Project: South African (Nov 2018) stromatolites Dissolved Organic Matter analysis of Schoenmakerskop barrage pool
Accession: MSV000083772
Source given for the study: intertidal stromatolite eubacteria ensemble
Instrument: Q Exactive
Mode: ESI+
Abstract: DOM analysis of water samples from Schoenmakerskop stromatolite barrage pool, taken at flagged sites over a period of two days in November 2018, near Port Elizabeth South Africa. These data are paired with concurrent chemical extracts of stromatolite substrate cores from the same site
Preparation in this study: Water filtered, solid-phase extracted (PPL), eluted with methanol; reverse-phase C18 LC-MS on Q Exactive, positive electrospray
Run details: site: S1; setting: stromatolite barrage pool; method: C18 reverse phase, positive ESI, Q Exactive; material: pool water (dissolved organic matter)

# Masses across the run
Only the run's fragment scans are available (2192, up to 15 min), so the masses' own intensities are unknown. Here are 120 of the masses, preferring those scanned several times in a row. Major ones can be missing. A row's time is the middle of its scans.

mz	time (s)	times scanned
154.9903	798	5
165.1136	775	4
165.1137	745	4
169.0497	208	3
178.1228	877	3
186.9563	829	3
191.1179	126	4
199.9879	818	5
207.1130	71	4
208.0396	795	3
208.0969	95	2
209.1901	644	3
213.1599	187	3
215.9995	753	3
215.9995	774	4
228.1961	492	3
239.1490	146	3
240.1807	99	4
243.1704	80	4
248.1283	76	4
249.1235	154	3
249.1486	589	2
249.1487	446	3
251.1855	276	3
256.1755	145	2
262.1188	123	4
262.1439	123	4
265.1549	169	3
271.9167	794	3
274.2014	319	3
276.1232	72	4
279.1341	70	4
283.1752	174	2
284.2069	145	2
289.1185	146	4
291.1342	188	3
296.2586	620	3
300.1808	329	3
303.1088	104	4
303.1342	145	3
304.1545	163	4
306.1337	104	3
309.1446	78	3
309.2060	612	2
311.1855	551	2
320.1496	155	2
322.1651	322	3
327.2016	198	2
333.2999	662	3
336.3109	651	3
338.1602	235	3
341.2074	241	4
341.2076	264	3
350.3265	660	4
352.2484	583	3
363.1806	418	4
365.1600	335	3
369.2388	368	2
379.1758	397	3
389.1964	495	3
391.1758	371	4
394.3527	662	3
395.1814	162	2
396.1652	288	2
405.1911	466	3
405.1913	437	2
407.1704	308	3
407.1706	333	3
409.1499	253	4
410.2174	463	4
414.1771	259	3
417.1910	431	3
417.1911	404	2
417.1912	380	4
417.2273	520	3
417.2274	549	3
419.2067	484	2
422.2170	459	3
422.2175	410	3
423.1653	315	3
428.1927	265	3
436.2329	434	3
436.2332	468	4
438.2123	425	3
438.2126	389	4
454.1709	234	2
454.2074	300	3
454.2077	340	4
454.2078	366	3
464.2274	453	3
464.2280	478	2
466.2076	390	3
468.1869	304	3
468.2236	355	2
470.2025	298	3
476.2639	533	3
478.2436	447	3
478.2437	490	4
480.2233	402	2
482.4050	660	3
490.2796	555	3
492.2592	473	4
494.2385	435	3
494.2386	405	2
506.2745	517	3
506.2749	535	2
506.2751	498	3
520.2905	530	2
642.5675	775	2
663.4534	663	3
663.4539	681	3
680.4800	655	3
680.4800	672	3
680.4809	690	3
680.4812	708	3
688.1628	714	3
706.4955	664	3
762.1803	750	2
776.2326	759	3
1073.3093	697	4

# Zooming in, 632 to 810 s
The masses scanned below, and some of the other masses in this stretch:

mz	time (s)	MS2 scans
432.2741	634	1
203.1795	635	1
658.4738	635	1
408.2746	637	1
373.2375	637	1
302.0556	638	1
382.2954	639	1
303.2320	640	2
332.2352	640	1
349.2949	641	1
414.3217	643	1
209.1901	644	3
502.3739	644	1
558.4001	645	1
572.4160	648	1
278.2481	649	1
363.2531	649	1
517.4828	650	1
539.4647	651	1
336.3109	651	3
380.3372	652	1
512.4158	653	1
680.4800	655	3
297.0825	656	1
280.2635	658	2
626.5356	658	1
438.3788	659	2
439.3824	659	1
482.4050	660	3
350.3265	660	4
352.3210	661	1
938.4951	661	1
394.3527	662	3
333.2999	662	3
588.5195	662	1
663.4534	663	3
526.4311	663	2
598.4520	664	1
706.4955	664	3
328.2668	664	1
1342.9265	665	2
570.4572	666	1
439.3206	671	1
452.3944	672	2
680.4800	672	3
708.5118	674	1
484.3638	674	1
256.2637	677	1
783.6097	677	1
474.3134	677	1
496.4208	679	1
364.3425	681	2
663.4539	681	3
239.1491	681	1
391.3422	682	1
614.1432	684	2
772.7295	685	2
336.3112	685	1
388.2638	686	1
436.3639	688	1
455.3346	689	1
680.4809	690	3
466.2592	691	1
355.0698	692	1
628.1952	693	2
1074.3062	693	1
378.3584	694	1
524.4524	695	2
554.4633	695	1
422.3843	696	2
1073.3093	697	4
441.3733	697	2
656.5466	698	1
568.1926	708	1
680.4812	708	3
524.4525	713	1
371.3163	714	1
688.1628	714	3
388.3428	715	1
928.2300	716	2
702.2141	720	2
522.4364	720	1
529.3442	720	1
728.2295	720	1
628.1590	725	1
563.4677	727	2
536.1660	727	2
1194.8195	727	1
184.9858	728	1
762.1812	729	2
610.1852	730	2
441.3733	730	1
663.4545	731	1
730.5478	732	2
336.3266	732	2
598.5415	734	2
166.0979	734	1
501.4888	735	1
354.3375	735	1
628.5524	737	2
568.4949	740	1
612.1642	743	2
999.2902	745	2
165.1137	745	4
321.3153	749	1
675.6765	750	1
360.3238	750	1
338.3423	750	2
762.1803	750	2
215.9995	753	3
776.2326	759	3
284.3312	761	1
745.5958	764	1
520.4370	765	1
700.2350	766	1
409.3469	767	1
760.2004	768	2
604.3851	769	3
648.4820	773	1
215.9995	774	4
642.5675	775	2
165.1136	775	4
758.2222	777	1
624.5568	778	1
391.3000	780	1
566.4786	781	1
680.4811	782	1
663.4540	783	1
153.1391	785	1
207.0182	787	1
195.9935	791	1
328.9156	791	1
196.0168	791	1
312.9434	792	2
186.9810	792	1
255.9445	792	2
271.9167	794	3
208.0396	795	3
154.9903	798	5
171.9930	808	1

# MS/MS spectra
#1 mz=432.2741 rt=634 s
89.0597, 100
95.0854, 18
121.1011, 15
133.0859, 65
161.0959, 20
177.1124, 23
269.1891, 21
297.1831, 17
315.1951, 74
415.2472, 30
Best ion formula, uncertain: C25H38NO5+. (p = 0.64).
Annotated peaks: 415.2472 C25H35O5+ (loss of NH3); 315.1951 C20H27O3+; 269.1891 C19H25O+; 161.0959 C11H13O+; 121.1011 C9H13+; 95.0854 C7H11+

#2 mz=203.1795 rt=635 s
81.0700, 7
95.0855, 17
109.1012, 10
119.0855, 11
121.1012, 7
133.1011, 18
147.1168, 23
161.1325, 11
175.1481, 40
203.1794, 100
Composition C15H23+; not identified further. (p = 1.00).
Annotated peaks: 203.1794 C15H23+ precursor; 175.1481 C13H19+ (loss of C2H4); 161.1325 C12H17+ (loss of C3H6); 147.1168 C11H15+ (loss of C4H8); 133.1011 C10H13+ (loss of C5H10); 121.1012 C9H13+ (loss of C6H10); 119.0855 C9H11+ (loss of C6H12); 109.1012 C8H13+ (loss of C7H10); 95.0855 C7H11+; 81.0700 C6H9+

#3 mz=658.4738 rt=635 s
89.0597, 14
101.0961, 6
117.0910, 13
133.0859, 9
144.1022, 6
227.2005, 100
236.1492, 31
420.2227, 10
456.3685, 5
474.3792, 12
Composition C32H68NO12+; not identified further. (p = 0.98).
Annotated peaks: 236.1492 C10H22NO5+; 227.2005 C14H27O2+; 133.0859 C6H13O3+; 117.0910 C6H13O2+; 101.0961 C6H13O+; 89.0597 C4H9O2+

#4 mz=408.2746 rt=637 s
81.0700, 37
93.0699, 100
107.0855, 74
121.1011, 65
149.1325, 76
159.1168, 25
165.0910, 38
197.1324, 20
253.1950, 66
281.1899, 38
Ion C23H38NO5+, likely [M+NH4]+ of C23H34O5; structure open. (p = 0.98).
Annotated peaks: 281.1899 C20H25O+; 197.1324 C15H17+; 165.0910 C10H13O2+; 159.1168 C12H15+; 149.1325 C11H17+; 121.1011 C9H13+; 107.0855 C8H11+; 93.0699 C7H9+; 81.0700 C6H9+

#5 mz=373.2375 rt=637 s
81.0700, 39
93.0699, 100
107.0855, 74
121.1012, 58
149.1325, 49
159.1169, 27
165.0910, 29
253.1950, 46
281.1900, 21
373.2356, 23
Appears at about the same time as scan 4, and together they fit one molecule, C23H34O5, as [M+NH4]+ there and [M+H-H2O]+ here. The ion is then C23H33O4+.
Annotated peaks: 373.2356 C23H33O4+ precursor; 281.1900 C20H25O+ (loss of C3H8O3); 253.1950 C19H25+; 165.0910 C10H13O2+; 159.1169 C12H15+; 149.1325 C11H17+; 121.1012 C9H13+; 107.0855 C8H11+; 93.0699 C7H9+; 81.0700 C6H9+

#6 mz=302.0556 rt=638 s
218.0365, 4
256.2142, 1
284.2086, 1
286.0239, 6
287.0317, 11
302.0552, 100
Candidate ion formulas, none certain: C14H12ClF3NO+, score 0.16.

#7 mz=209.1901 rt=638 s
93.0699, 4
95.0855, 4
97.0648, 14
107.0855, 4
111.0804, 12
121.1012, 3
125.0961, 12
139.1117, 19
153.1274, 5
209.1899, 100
Composition C14H25O+; not identified further. (p = 1.00).
Annotated peaks: 209.1899 C14H25O+ precursor; 153.1274 C10H17O+ (loss of C4H8); 139.1117 C9H15O+ (loss of C5H10); 125.0961 C8H13O+ (loss of C6H12); 121.1012 C9H13+ (loss of C5H12O); 111.0804 C7H11O+ (loss of C7H14); 107.0855 C8H11+; 97.0648 C6H9O+; 95.0855 C7H11+; 93.0699 C7H9+

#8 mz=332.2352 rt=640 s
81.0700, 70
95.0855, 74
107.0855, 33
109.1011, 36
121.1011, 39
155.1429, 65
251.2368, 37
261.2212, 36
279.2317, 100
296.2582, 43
Neutral losses: HCl to 296.2582. Low-mass fragments fit 155.1429 C10H19O+, 121.1011 C9H13+, 109.1011 C8H13+, 107.0855 C8H11+, 95.0855 C7H11+, 81.0700 C6H9+.

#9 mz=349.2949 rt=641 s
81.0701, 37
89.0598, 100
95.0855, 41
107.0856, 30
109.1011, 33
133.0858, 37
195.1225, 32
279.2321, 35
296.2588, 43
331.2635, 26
Ion C19H41O5+, likely [M+H]+ of C19H40O5; structure open. (p = 0.90). Class: Organooxygen compounds. This scan alone may not settle the call.
Annotated peaks: 279.2321 C18H31O2+; 195.1225 C8H19O5+; 109.1011 C8H13+; 107.0856 C8H11+; 95.0855 C7H11+; 81.0701 C6H9+

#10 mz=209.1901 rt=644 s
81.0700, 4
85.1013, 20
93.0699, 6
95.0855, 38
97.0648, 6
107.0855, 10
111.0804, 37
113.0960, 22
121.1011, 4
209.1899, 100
Composition C14H25O+; not identified further. (p = 1.00).
Annotated peaks: 209.1899 C14H25O+ precursor; 121.1011 C9H13+ (loss of C5H12O); 113.0960 C7H13O+ (loss of C7H12); 111.0804 C7H11O+ (loss of C7H14); 107.0855 C8H11+; 97.0648 C6H9O+; 95.0855 C7H11+; 93.0699 C7H9+; 85.1013 C6H13+; 81.0700 C6H9+

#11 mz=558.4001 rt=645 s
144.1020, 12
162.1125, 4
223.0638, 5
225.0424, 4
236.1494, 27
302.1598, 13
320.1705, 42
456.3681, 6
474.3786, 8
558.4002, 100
Low-mass fragments fit 162.1125 C7H16NO3+, 144.1020 C7H14NO2+.

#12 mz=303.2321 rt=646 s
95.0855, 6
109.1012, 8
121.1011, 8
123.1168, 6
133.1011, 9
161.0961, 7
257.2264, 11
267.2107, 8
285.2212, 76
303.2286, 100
C20H30O2, [M+H]+: Norethandrolone or an isomer (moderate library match). C1CC2=CC(=O)CCC2C2CCC3(C)C(CCC3(O)CC)C12. (Steroids and steroid derivatives).
Annotated peaks: 303.2286 C20H31O2+ precursor; 285.2212 C20H29O+ (loss of H2O); 267.2107 C20H27+ (loss of 2 H2O); 161.0961 C11H13O+; 133.1011 C10H13+; 123.1168 C9H15+; 121.1011 C9H13+; 109.1012 C8H13+; 95.0855 C7H11+

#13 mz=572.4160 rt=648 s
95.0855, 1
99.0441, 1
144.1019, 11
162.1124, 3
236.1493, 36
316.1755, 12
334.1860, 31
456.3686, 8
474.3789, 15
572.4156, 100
Best ion formula, uncertain: C31H58NO8+.
Annotated peaks: 572.4156 C31H58NO8+ precursor; 474.3789 C26H52NO6+ (loss of C5H6O2); 456.3686 C26H50NO5+; 334.1860 C15H28NO7+; 316.1755 C15H26NO6+; 236.1493 C10H22NO5+; 162.1124 C7H16NO3+; 144.1019 C7H14NO2+

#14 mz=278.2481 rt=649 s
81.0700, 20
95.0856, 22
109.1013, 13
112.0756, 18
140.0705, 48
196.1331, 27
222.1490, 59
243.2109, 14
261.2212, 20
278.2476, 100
Composition C18H32NO+; not identified further. This scan alone may not settle the call. (p = 0.94).
Annotated peaks: 278.2476 C18H32NO+ precursor; 261.2212 C18H29O+ (loss of NH3); 243.2109 C18H27+ (loss of H2O + NH3); 112.0756 C6H10NO+; 109.1013 C8H13+; 95.0856 C7H11+; 81.0700 C6H9+

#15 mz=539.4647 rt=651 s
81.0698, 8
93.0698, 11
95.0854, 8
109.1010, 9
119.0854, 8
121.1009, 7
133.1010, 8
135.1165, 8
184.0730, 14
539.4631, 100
Low-mass fragments fit 135.1165 C10H15+, 133.1010 C10H13+, 121.1009 C9H13+, 119.0854 C9H11+, 109.1010 C8H13+, 95.0854 C7H11+, 93.0698 C7H9+, 81.0698 C6H9+.

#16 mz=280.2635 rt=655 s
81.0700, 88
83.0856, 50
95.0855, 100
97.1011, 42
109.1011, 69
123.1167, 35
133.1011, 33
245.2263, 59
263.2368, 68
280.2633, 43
Composition C18H34NO+; not identified further. (p = 0.99).
Annotated peaks: 280.2633 C18H34NO+ precursor; 263.2368 C18H31O+ (loss of NH3); 245.2263 C18H29+ (loss of H2O + NH3); 133.1011 C10H13+; 123.1167 C9H15+; 109.1011 C8H13+; 97.1011 C7H13+; 95.0855 C7H11+; 83.0856 C6H11+; 81.0700 C6H9+

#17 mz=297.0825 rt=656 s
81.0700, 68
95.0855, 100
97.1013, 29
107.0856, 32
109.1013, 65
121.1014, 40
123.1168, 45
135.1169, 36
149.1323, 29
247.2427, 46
Low-mass fragments fit 95.0855 C7H11+, 81.0700 C6H9+.

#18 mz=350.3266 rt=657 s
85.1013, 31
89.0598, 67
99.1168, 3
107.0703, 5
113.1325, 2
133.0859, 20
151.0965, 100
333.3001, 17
[M+NH4]+ of C19H40O4; a weak lead is 2-[2-(2-tridecoxyethoxy)ethoxy]ethanol, CCCCCCCCCCCCCOCCOCCOCCO or something close to it. (p = 0.57).
Annotated peaks: 333.3001 C19H41O4+ (loss of NH3); 151.0965 C6H15O4+; 107.0703 C4H11O3+; 85.1013 C6H13+

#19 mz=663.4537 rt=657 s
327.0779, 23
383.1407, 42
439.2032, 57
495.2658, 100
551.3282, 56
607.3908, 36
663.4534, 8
[M+H]+, C42H63O4P, CC(C)(C)c1ccc(OP(=O)(Oc2ccc(C(C)(C)C)cc2C(C)(C)C)Oc2ccc(C(C)(C)C)cc2C(C)(C)C)c(C(C)(C)C)c1, Tris(2,4-di-tert-butylphenyl)phosphate [level 2] No standard was run, so an isomer is possible.
Annotated peaks: 663.4534 C42H64O4P+ precursor; 607.3908 C38H56O4P+ (loss of C4H8); 551.3282 C34H48O4P+; 495.2658 C30H40O4P+; 439.2032 C26H32O4P+; 383.1407 C22H24O4P+

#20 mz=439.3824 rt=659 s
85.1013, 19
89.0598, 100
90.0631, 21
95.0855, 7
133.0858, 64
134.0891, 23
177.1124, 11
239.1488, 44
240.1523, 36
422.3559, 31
Neutral losses: NH3 to 422.3559. Low-mass fragments fit 133.0858 C6H13O3+, 95.0855 C7H11+, 89.0598 C4H9O2+, 85.1013 C6H13+.

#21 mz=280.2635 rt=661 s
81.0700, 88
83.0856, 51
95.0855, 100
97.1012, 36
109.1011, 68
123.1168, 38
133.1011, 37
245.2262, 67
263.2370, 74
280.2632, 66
Composition C18H34NO+; not identified further. (p = 0.99).
Annotated peaks: 280.2632 C18H34NO+ precursor; 263.2370 C18H31O+ (loss of NH3); 245.2262 C18H29+ (loss of H2O + NH3); 133.1011 C10H13+; 123.1168 C9H15+; 109.1011 C8H13+; 97.1012 C7H13+; 95.0855 C7H11+; 83.0856 C6H11+; 81.0700 C6H9+

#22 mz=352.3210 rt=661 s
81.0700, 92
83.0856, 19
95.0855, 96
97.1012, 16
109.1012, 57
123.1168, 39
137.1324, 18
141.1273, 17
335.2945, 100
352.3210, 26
Tentatively the lipid FA 22:3 (C22H38O2, [M+NH4]+). (p = 0.55).
Annotated peaks: 352.3210 C22H42NO2+ precursor; 335.2945 C22H39O2+ (loss of NH3); 141.1273 C9H17O+; 137.1324 C10H17+; 123.1168 C9H15+; 109.1012 C8H13+; 97.1012 C7H13+; 95.0855 C7H11+; 83.0856 C6H11+; 81.0700 C6H9+

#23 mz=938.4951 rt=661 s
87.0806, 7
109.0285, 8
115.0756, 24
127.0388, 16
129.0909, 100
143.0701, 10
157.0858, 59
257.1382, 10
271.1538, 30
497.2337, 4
Low-mass fragments fit 157.0858 C8H13O3+, 143.0701 C7H11O3+, 129.0909 C7H13O2+, 127.0388 C6H7O3+, 115.0756 C6H11O2+, 109.0285 C6H5O2+, 87.0806 C5H11O+.

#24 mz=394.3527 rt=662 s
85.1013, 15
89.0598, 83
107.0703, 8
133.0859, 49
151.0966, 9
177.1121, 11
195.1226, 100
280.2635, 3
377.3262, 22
Ion C21H48NO5+, likely [M+NH4]+ of C21H44O5; structure open. (p = 0.97). Class: Organooxygen compounds.
Annotated peaks: 377.3262 C21H45O5+ (loss of NH3); 195.1226 C8H19O5+; 151.0966 C6H15O4+; 107.0703 C4H11O3+; 85.1013 C6H13+
Structure candidates for C21H44O5 [M+NH4]+, most likely first: 0.13 2-[2-[2-(2-tridecoxyethoxy)ethoxy]ethoxy]ethanol, CCCCCCCCCCCCCOCCOCCOCCOCCO; 0.06 2-[2-[2-(2-tridecan-7-yloxyethoxy)ethoxy]ethoxy]ethanol, CCCCCCC(CCCCCC)OCCOCCOCCOCCO; 0.04 CCCCCCCCCCCC(C)OCCOCCOCCOCCO (in silico); 0.77 none of these

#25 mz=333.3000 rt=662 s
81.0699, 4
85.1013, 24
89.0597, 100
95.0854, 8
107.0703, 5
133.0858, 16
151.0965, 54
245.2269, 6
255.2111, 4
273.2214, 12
Appears at about the same time as scan 18, and the two masses fit one molecule, C19H40O4, as [M+NH4]+ there and [M+H]+ here. So this ion is probably C19H41O4+.
Annotated peaks: 245.2269 C18H29+; 151.0965 C6H15O4+; 107.0703 C4H11O3+; 95.0854 C7H11+; 85.1013 C6H13+; 81.0699 C6H9+
Structure candidates for C19H40O4 [M+H]+, most likely first: 0.51 2-[2-(2-tridecoxyethoxy)ethoxy]ethanol, CCCCCCCCCCCCCOCCOCCOCCO; 0.49 none of these

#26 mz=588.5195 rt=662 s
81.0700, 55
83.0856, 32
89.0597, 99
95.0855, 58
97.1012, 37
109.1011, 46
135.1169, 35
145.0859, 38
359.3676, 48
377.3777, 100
Ion C34H70NO6+, likely [M+NH4]+ of C34H66O6; structure open. (p = 0.87). Class: Glycerolipids.
Annotated peaks: 145.0859 C7H13O3+; 135.1169 C10H15+; 109.1011 C8H13+; 97.1012 C7H13+; 95.0855 C7H11+; 83.0856 C6H11+; 81.0700 C6H9+

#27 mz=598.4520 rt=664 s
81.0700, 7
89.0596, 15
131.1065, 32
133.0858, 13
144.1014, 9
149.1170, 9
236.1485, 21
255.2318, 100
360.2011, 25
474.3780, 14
Best ion formula, uncertain: C30H64NO10+. This scan alone may not settle the call. (p = 0.84).
Annotated peaks: 255.2318 C16H31O2+; 236.1485 C10H22NO5+; 149.1170 C7H17O3+; 133.0858 C6H13O3+; 131.1065 C7H15O2+; 89.0596 C4H9O2+; 81.0700 C6H9+

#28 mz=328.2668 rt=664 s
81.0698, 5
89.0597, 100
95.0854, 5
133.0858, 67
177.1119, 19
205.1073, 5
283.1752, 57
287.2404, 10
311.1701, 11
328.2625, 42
Low-mass fragments fit 95.0854 C7H11+, 89.0597 C4H9O2+, 81.0698 C6H9+.

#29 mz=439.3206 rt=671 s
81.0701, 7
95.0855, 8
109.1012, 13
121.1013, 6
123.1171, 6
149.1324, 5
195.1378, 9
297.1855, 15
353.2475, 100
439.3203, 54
Best ion formula, uncertain: C29H43O3+. (p = 0.65).
Annotated peaks: 439.3203 C29H43O3+ precursor; 353.2475 C24H33O2+ (loss of C5H10O); 297.1855 C20H25O2+; 195.1378 C12H19O2+; 149.1324 C11H17+; 123.1171 C9H15+; 121.1013 C9H13+; 109.1012 C8H13+; 95.0855 C7H11+; 81.0701 C6H9+

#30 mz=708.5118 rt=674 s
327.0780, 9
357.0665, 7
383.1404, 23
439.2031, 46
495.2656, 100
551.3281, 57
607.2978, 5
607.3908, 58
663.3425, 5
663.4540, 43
Neutral losses: C2H7N to 663.4540. Candidate ion formulas, none certain: C44H71NO4P+, score 0.19.

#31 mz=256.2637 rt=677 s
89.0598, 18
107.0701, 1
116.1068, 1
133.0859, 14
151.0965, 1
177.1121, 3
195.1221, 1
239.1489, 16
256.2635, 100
Composition C16H34NO+; not identified further. This scan alone may not settle the call.

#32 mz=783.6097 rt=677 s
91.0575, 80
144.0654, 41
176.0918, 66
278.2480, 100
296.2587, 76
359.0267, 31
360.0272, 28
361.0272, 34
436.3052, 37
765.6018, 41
Low-mass fragments fit 144.0654 C6H10NO3+.

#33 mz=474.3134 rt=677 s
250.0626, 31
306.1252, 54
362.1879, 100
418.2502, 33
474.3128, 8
Best ion formula, uncertain: C28H45NO3P+. (p = 0.72). Class: Benzene and substituted derivatives.
Annotated peaks: 474.3128 C28H45NO3P+ precursor; 418.2502 C24H37NO3P+ (loss of C4H8); 362.1879 C20H29NO3P+; 306.1252 C16H21NO3P+; 250.0626 C12H13NO3P+
Structure candidates for C28H44NO3P [M+H]+, most likely first: 0.18 CC(C)(C)c1ccc(OP(N)(=O)Oc2ccc(C(C)(C)C)cc2C(C)(C)C)c(C(C)(C)C)c1 (in silico); 0.82 none of these

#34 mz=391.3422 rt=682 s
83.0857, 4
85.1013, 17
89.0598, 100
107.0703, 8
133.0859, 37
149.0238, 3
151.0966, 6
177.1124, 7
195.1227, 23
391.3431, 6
[M+H]+ of C22H46O5; probably 2-[2-[2-(2-tetradecoxyethoxy)ethoxy]ethoxy]ethanol, CCCCCCCCCCCCCCOCCOCCOCCOCCO or a near isomer. (p = 0.71). Class: Organooxygen compounds.
Annotated peaks: 391.3431 C22H47O5+ precursor; 195.1227 C8H19O5+; 151.0966 C6H15O4+; 107.0703 C4H11O3+; 85.1013 C6H13+

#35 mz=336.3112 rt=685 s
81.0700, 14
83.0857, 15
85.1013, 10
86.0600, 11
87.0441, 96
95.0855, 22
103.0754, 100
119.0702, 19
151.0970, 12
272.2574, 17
Best ion formula, uncertain: C18H42NO4+. (p = 0.55).
Annotated peaks: 272.2574 C16H34NO2+; 151.0970 C6H15O4+; 119.0702 C5H11O3+; 103.0754 C5H11O2+; 95.0855 C7H11+; 87.0441 C4H7O2+; 85.1013 C6H13+; 83.0857 C6H11+; 81.0700 C6H9+

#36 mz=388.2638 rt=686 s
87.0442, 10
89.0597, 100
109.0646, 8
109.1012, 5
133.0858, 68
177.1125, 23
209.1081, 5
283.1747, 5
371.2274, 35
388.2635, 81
Low-mass fragments fit 133.0858 C6H13O3+, 109.0646 C7H9O+, 89.0597 C4H9O2+, 87.0442 C4H7O2+.

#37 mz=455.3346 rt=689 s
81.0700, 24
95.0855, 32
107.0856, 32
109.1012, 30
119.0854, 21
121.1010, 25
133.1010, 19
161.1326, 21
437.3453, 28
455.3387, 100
Low-mass fragments fit 161.1326 C12H17+, 133.1010 C10H13+, 121.1010 C9H13+, 119.0854 C9H11+, 109.1012 C8H13+, 107.0856 C8H11+, 95.0855 C7H11+, 81.0700 C6H9+. Candidate ion formulas, none certain: C30H47OS+, score 0.11.

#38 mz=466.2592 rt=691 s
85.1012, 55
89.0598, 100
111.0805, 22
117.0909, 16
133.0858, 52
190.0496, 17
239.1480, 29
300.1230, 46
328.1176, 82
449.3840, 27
Best ion formula, uncertain: C28H36NO5+. (p = 0.51).
Annotated peaks: 328.1176 C18H18NO5+; 300.1230 C17H18NO4+; 190.0496 C10H8NO3+; 117.0909 C6H13O2+; 111.0805 C7H11O+; 85.1012 C6H13+

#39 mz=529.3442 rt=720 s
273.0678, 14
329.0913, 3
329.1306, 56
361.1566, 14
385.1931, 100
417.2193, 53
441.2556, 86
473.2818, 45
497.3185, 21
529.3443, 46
Neutral losses: CH4O to 497.3185, C4H8 to 473.2818. Candidate ion formulas, none certain: C32H50O4P+, score 0.43.

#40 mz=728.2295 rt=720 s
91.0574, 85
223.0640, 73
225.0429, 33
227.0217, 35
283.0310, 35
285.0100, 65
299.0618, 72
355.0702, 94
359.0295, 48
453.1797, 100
Likely siloxane background ion. (p = 0.95)

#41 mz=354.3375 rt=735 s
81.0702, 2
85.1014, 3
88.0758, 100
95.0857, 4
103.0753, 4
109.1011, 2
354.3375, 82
Ion C22H44NO2+, likely [M+H]+ of C22H43NO2; structure open. (p = 0.89).
Annotated peaks: 354.3375 C22H44NO2+ precursor; 88.0758 C4H10NO+
Structure candidates for C22H43NO2 [M+H]+, most likely first: 0.27 1-morpholin-4-yloctadecan-1-one, CCCCCCCCCCCCCCCCCC(=O)N1CCOCC1; 0.73 none of these

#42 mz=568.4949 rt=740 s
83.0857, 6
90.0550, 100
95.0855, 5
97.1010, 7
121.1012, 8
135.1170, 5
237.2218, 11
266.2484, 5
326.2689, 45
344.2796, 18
Ion C34H66NO5+, likely [M+H]+ of C34H65NO5; structure open. (p = 1.00). Class: Carboxylic acids and derivatives.
Annotated peaks: 344.2796 C19H38NO4+; 326.2689 C19H36NO3+; 266.2484 C17H32NO+; 237.2218 C16H29O+; 135.1170 C10H15+; 121.1012 C9H13+; 97.1010 C7H13+; 95.0855 C7H11+; 90.0550 C3H8NO2+; 83.0857 C6H11+
Structure candidates for C34H65NO5 [M+H]+, most likely first: 0.08 COC(=O)CNC(=O)CC(CCCCCCCCCCC(C)C)OC(=O)CCCCCCCCCCCC(C)C (in silico); 0.07 CCCCCCCCCCCCCC(CC(=O)NCC(=O)OC)OC(=O)CCCCCCCCCCCC(C)C (in silico); 0.85 none of these

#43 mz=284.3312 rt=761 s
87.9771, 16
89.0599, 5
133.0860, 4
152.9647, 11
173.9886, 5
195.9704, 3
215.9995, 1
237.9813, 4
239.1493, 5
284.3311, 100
Best ion formula, uncertain: C19H42N+. The call may need more than this one scan.

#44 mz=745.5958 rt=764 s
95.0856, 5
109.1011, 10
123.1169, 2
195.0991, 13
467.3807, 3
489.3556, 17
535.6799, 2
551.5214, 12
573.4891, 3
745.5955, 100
Low-mass fragments fit 123.1169 C9H15+, 109.1011 C8H13+, 95.0856 C7H11+.

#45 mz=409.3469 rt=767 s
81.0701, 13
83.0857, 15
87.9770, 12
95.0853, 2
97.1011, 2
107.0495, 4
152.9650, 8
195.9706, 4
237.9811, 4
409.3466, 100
[M+H]+ of C29H44O; a weak lead is CCC(C=CC(C)C1CCC2C3C(=O)C=C4C=CCCC4(C)C3CCC12C)C(C)C or something close to it. (p = 0.51). Class: Steroids and steroid derivatives. This scan alone may not settle the call.
Annotated peaks: 409.3466 C29H45O+ precursor; 107.0495 C7H7O+; 97.1011 C7H13+; 95.0853 C7H11+; 83.0857 C6H11+; 81.0701 C6H9+
Structure candidates for C29H44O [M+H]+, most likely first: 0.38 CCC(C=CC(C)C1CCC2C3C(=O)C=C4C=CCCC4(C)C3CCC12C)C(C)C; 0.14 CCC(C=CC(C)C1CCC2C3CC(=O)C4=CC=CCC4(C)C3CCC12C)C(C)C; 0.48 none of these

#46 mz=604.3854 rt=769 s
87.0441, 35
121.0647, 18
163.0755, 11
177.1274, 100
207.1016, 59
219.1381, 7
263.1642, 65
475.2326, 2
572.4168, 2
[M+NH4]+ of C34H50O8, probably Cc1cc(CCC(=O)OCCOCCOCCOC(=O)CCc2cc(C)c(O)c(C(C)(C)C)c2)cc(C(C)(C)C)c1O. (p = 0.85). Class: Benzene and substituted derivatives.
Annotated peaks: 263.1642 C16H23O3+ (piece *CCOC(=O)CCc1cc(C)c(O)c(C(C)(C)C)c1); 219.1381 C14H19O2+ (piece *C(=O)CCc1cc(C)c(O)c(C(C)(C)C)c1); 207.1016 C12H15O3+; 177.1274 C12H17O+ (piece *Cc1cc(C)c(O)c(C(C)(C)C)c1); 163.0755 C10H11O2+; 121.0647 C8H9O+; 87.0441 C4H7O2+
Structure candidates for C34H50O8 [M+NH4]+, most likely first: 0.85 Cc1cc(CCC(=O)OCCOCCOCCOC(=O)CCc2cc(C)c(O)c(C(C)(C)C)c2)cc(C(C)(C)C)c1O; 0.15 none of these

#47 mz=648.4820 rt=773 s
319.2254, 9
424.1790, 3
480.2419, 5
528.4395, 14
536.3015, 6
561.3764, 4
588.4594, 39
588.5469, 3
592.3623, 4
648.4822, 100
Neutral losses: C2H4O2 to 588.4594.

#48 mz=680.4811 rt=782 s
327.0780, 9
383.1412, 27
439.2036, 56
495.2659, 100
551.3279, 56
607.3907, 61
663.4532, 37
[M+NH4]+ of C42H63O4P, probably Tris(2,4-di-tert-butylphenyl)phosphate, CC(C)(C)c1ccc(OP(=O)(Oc2ccc(C(C)(C)C)cc2C(C)(C)C)Oc2ccc(C(C)(C)C)cc2C(C)(C)C)c(C(C)(C)C)c1. (p = 0.84). Class: Organic phosphoric acids and derivatives.
Annotated peaks: 663.4532 C42H64O4P+ (loss of NH3); 607.3907 C38H56O4P+ (loss of C4H11N); 551.3279 C34H48O4P+; 495.2659 C30H40O4P+; 439.2036 C26H32O4P+; 383.1412 C22H24O4P+; 327.0780 C18H16O4P+
Structure candidates for C42H63O4P [M+NH4]+, most likely first: 0.84 Tris(2,4-di-tert-butylphenyl)phosphate, CC(C)(C)c1ccc(OP(=O)(Oc2ccc(C(C)(C)C)cc2C(C)(C)C)Oc2ccc(C(C)(C)C)cc2C(C)(C)C)c(C(C)(C)C)c1; 0.16 none of these

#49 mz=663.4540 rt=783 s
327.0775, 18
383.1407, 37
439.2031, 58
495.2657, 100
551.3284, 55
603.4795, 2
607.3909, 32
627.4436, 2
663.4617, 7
Appears at about the same time as scan 48, and together they fit one molecule, C42H63O4P, as [M+NH4]+ there and [M+H]+ here. [M+H]+, C42H63O4P, CC(C)(C)c1ccc(OP(=O)(Oc2ccc(C(C)(C)C)cc2C(C)(C)C)Oc2ccc(C(C)(C)C)cc2C(C)(C)C)c(C(C)(C)C)c1, Tris(2,4-di-tert-butylphenyl)phosphate [level 2].
Annotated peaks: 607.3909 C38H56O4P+ (loss of C4H8); 551.3284 C34H48O4P+; 495.2657 C30H40O4P+; 439.2031 C26H32O4P+; 383.1407 C22H24O4P+

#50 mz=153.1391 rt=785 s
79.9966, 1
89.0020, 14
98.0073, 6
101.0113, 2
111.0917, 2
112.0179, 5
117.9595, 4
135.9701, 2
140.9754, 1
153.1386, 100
Neutral losses: C3H6 to 111.0917. Low-mass fragments fit 111.0917 C6H11N2+.

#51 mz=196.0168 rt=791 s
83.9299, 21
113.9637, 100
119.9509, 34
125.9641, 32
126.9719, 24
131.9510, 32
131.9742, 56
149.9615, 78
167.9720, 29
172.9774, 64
Likely inorganic or metal-containing ion. (p = 0.80)

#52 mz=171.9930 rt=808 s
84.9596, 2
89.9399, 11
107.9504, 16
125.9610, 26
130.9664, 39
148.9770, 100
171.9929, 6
Likely inorganic or metal-containing ion. (p = 0.80)

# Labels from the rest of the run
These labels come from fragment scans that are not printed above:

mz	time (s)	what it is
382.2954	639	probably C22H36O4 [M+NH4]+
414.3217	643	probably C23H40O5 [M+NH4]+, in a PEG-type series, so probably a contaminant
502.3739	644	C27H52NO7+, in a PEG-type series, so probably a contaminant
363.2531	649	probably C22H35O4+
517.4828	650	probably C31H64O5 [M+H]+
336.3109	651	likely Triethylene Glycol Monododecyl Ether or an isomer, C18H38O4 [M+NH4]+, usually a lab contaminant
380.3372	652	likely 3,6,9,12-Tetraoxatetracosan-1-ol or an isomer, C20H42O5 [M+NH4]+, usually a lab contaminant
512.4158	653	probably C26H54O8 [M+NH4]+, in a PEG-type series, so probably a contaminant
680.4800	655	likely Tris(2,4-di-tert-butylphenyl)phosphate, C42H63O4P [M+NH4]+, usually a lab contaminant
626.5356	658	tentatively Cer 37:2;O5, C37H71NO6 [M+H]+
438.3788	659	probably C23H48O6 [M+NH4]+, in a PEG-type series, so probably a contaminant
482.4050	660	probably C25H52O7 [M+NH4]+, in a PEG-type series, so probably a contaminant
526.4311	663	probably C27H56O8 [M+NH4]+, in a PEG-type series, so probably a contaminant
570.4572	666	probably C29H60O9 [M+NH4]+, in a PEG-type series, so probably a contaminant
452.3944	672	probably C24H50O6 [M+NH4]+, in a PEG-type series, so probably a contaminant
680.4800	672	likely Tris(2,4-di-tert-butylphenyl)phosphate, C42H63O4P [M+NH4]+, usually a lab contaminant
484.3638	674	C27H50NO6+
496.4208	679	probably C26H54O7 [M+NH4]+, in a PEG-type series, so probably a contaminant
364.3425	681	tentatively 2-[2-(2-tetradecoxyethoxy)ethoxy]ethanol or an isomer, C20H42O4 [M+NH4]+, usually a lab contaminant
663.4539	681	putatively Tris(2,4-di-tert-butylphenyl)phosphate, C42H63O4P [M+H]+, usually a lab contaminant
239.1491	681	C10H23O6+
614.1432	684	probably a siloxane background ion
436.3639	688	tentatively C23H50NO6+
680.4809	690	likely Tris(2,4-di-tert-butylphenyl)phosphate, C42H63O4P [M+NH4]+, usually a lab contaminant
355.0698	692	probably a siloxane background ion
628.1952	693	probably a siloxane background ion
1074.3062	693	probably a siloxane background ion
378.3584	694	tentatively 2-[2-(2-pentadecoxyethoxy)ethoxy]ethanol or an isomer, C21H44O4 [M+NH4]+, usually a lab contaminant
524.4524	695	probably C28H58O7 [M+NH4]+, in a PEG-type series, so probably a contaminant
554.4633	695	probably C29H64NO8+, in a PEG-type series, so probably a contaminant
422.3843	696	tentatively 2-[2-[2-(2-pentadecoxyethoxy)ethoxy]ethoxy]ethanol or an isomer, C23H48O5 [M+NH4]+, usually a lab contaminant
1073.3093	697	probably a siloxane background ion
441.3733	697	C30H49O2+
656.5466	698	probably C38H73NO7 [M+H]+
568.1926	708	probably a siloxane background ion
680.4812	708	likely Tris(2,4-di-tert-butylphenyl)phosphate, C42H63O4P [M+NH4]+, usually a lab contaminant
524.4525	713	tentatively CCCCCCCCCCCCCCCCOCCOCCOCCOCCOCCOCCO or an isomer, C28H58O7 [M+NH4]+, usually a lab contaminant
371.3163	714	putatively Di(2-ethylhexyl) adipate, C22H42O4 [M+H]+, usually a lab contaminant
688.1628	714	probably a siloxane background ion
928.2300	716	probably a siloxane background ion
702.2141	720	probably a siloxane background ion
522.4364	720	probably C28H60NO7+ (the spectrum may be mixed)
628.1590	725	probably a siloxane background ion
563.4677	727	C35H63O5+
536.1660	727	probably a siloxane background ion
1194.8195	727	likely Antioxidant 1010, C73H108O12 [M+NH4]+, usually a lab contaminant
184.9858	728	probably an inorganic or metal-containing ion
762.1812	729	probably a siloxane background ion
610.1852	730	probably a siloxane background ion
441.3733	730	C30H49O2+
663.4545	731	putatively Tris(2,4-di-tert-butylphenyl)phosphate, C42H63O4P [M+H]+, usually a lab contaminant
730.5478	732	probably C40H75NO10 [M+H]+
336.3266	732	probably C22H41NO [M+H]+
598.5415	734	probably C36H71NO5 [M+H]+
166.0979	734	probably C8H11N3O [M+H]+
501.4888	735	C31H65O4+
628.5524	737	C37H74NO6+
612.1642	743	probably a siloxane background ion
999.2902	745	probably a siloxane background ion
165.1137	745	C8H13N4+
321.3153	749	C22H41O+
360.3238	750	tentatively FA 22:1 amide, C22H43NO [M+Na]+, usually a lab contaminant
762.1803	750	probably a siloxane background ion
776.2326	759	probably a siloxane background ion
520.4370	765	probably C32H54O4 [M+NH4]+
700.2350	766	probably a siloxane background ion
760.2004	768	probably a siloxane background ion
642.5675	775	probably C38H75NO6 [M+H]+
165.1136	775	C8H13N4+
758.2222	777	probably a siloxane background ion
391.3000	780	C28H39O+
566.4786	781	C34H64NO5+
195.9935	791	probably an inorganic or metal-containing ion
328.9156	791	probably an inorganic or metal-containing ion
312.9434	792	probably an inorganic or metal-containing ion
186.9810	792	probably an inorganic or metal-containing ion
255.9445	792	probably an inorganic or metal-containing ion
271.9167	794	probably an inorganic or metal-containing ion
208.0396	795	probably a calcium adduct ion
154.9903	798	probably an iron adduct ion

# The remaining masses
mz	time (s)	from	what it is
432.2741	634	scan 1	tentatively C25H38NO5+
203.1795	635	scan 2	C15H23+
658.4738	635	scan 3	C32H68NO12+
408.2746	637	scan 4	probably C23H34O5 [M+NH4]+
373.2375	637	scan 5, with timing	probably [M+H-H2O]+ of the molecule that gives 408.2746 (C23H34O5)
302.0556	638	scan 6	no label
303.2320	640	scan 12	tentatively Norethandrolone or an isomer, C20H30O2 [M+H]+
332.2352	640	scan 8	no label
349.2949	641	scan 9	probably C19H40O5 [M+H]+
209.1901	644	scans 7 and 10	C14H25O+
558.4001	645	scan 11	no label
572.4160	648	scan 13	tentatively C31H58NO8+
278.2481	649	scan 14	probably C18H32NO+
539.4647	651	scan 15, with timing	probably [M+Na]+ of the molecule that gives 517.4828 (C31H64O5)
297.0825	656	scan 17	no label
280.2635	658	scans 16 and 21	C18H34NO+
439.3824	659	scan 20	no label
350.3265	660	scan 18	tentatively 2-[2-(2-tridecoxyethoxy)ethoxy]ethanol or an isomer, C19H40O4 [M+NH4]+, usually a lab contaminant
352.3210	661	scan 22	tentatively FA 22:3, C22H38O2 [M+NH4]+
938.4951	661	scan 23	no label
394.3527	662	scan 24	probably C21H44O5 [M+NH4]+, in a PEG-type series, so probably a contaminant
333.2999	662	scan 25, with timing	probably [M+H]+ of the molecule that gives 350.3265 (tentatively 2-[2-(2-tridecoxyethoxy)ethoxy]ethanol or an isomer), usually a lab contaminant
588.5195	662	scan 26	probably C34H66O6 [M+NH4]+
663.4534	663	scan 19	putatively Tris(2,4-di-tert-butylphenyl)phosphate, C42H63O4P [M+H]+, usually a lab contaminant
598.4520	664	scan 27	tentatively C30H64NO10+
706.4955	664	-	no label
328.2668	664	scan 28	no label
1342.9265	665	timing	probably [2M+NH4]+ of the molecule that gives 663.4534 (putatively Tris(2,4-di-tert-butylphenyl)phosphate), usually a lab contaminant
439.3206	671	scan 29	tentatively C29H43O3+
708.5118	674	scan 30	no label
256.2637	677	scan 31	probably C16H34NO+
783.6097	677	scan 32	no label
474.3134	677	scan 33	tentatively C28H45NO3P+
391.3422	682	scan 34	likely 2-[2-[2-(2-tetradecoxyethoxy)ethoxy]ethoxy]ethanol or an isomer, C22H46O5 [M+H]+, usually a lab contaminant
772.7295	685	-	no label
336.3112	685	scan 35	tentatively C18H42NO4+
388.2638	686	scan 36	no label
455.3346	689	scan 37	no label
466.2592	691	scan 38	tentatively C28H36NO5+
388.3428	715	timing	probably [M+NH4]+ of the molecule that gives 371.3163 (putatively Di(2-ethylhexyl) adipate), usually a lab contaminant
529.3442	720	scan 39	no label
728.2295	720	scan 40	probably a siloxane background ion
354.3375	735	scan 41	probably C22H43NO2 [M+H]+
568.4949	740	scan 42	probably C34H65NO5 [M+H]+
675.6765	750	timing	probably [2M+H]+ of the molecule that gives 360.3238 (tentatively FA 22:1 amide), usually a lab contaminant
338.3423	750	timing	probably [M+H]+ of the molecule that gives 360.3238 (tentatively FA 22:1 amide), usually a lab contaminant
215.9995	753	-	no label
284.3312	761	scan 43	tentatively C19H42N+
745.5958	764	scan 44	no label
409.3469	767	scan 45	tentatively CCC(C=CC(C)C1CCC2C3C(=O)C=C4C=CCCC4(C)C3CCC12C)C(C)C or an isomer, C29H44O [M+H]+
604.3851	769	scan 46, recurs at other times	likely Cc1cc(CCC(=O)OCCOCCOCCOC(=O)CCc2cc(C)c(O)c(C(C)(C)C)c2)cc(C(C)(C)C)c1O, C34H50O8 [M+NH4]+, usually a lab contaminant (perhaps background, or a peak's tail)
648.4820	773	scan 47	no label
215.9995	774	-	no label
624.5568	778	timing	probably [M+H-H2O]+ of the molecule that gives 642.5675 (C38H75NO6)
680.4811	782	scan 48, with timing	probably [M+NH4]+ of the molecule that gives 663.4540 (putatively Tris(2,4-di-tert-butylphenyl)phosphate), usually a lab contaminant
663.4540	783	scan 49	putatively Tris(2,4-di-tert-butylphenyl)phosphate, C42H63O4P [M+H]+, usually a lab contaminant
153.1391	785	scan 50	no label
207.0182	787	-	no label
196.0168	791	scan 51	probably an inorganic or metal-containing ion
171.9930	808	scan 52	probably an inorganic or metal-containing ion

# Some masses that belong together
- At 637 s, 2 masses probably come from one molecule, C23H34O5: 408.2746 [M+NH4]+ and 373.2375 [M+H-H2O]+.
- At 650 s, 2 masses probably come from one molecule, C31H64O5: 517.4828 [M+H]+ and 539.4647 [M+Na]+.
- At 660 s, 2 masses probably come from one molecule, tentatively 2-[2-(2-tridecoxyethoxy)ethoxy]ethanol or an isomer (C19H40O4), usually a lab contaminant: 350.3265 [M+NH4]+ and 333.2999 [M+H]+.
- At 663 s, 2 masses probably come from one molecule, putatively Tris(2,4-di-tert-butylphenyl)phosphate (C42H63O4P), usually a lab contaminant: 663.4534 [M+H]+ and 1342.9265 [2M+NH4]+.
- At 714 s, 2 masses probably come from one molecule, putatively Di(2-ethylhexyl) adipate (C22H42O4), usually a lab contaminant: 371.3163 [M+H]+ and 388.3428 [M+NH4]+.
- At 750 s, 3 masses probably come from one molecule, tentatively FA 22:1 amide (C22H43NO), usually a lab contaminant: 360.3238 [M+Na]+, 338.3423 [M+H]+ and 675.6765 [2M+H]+.
- At 775 s, 2 masses probably come from one molecule, C38H75NO6: 642.5675 [M+H]+ and 624.5568 [M+H-H2O]+.
- At 783 s, 2 masses probably come from one molecule, putatively Tris(2,4-di-tert-butylphenyl)phosphate (C42H63O4P), usually a lab contaminant: 663.4540 [M+H]+ and 680.4811 [M+NH4]+.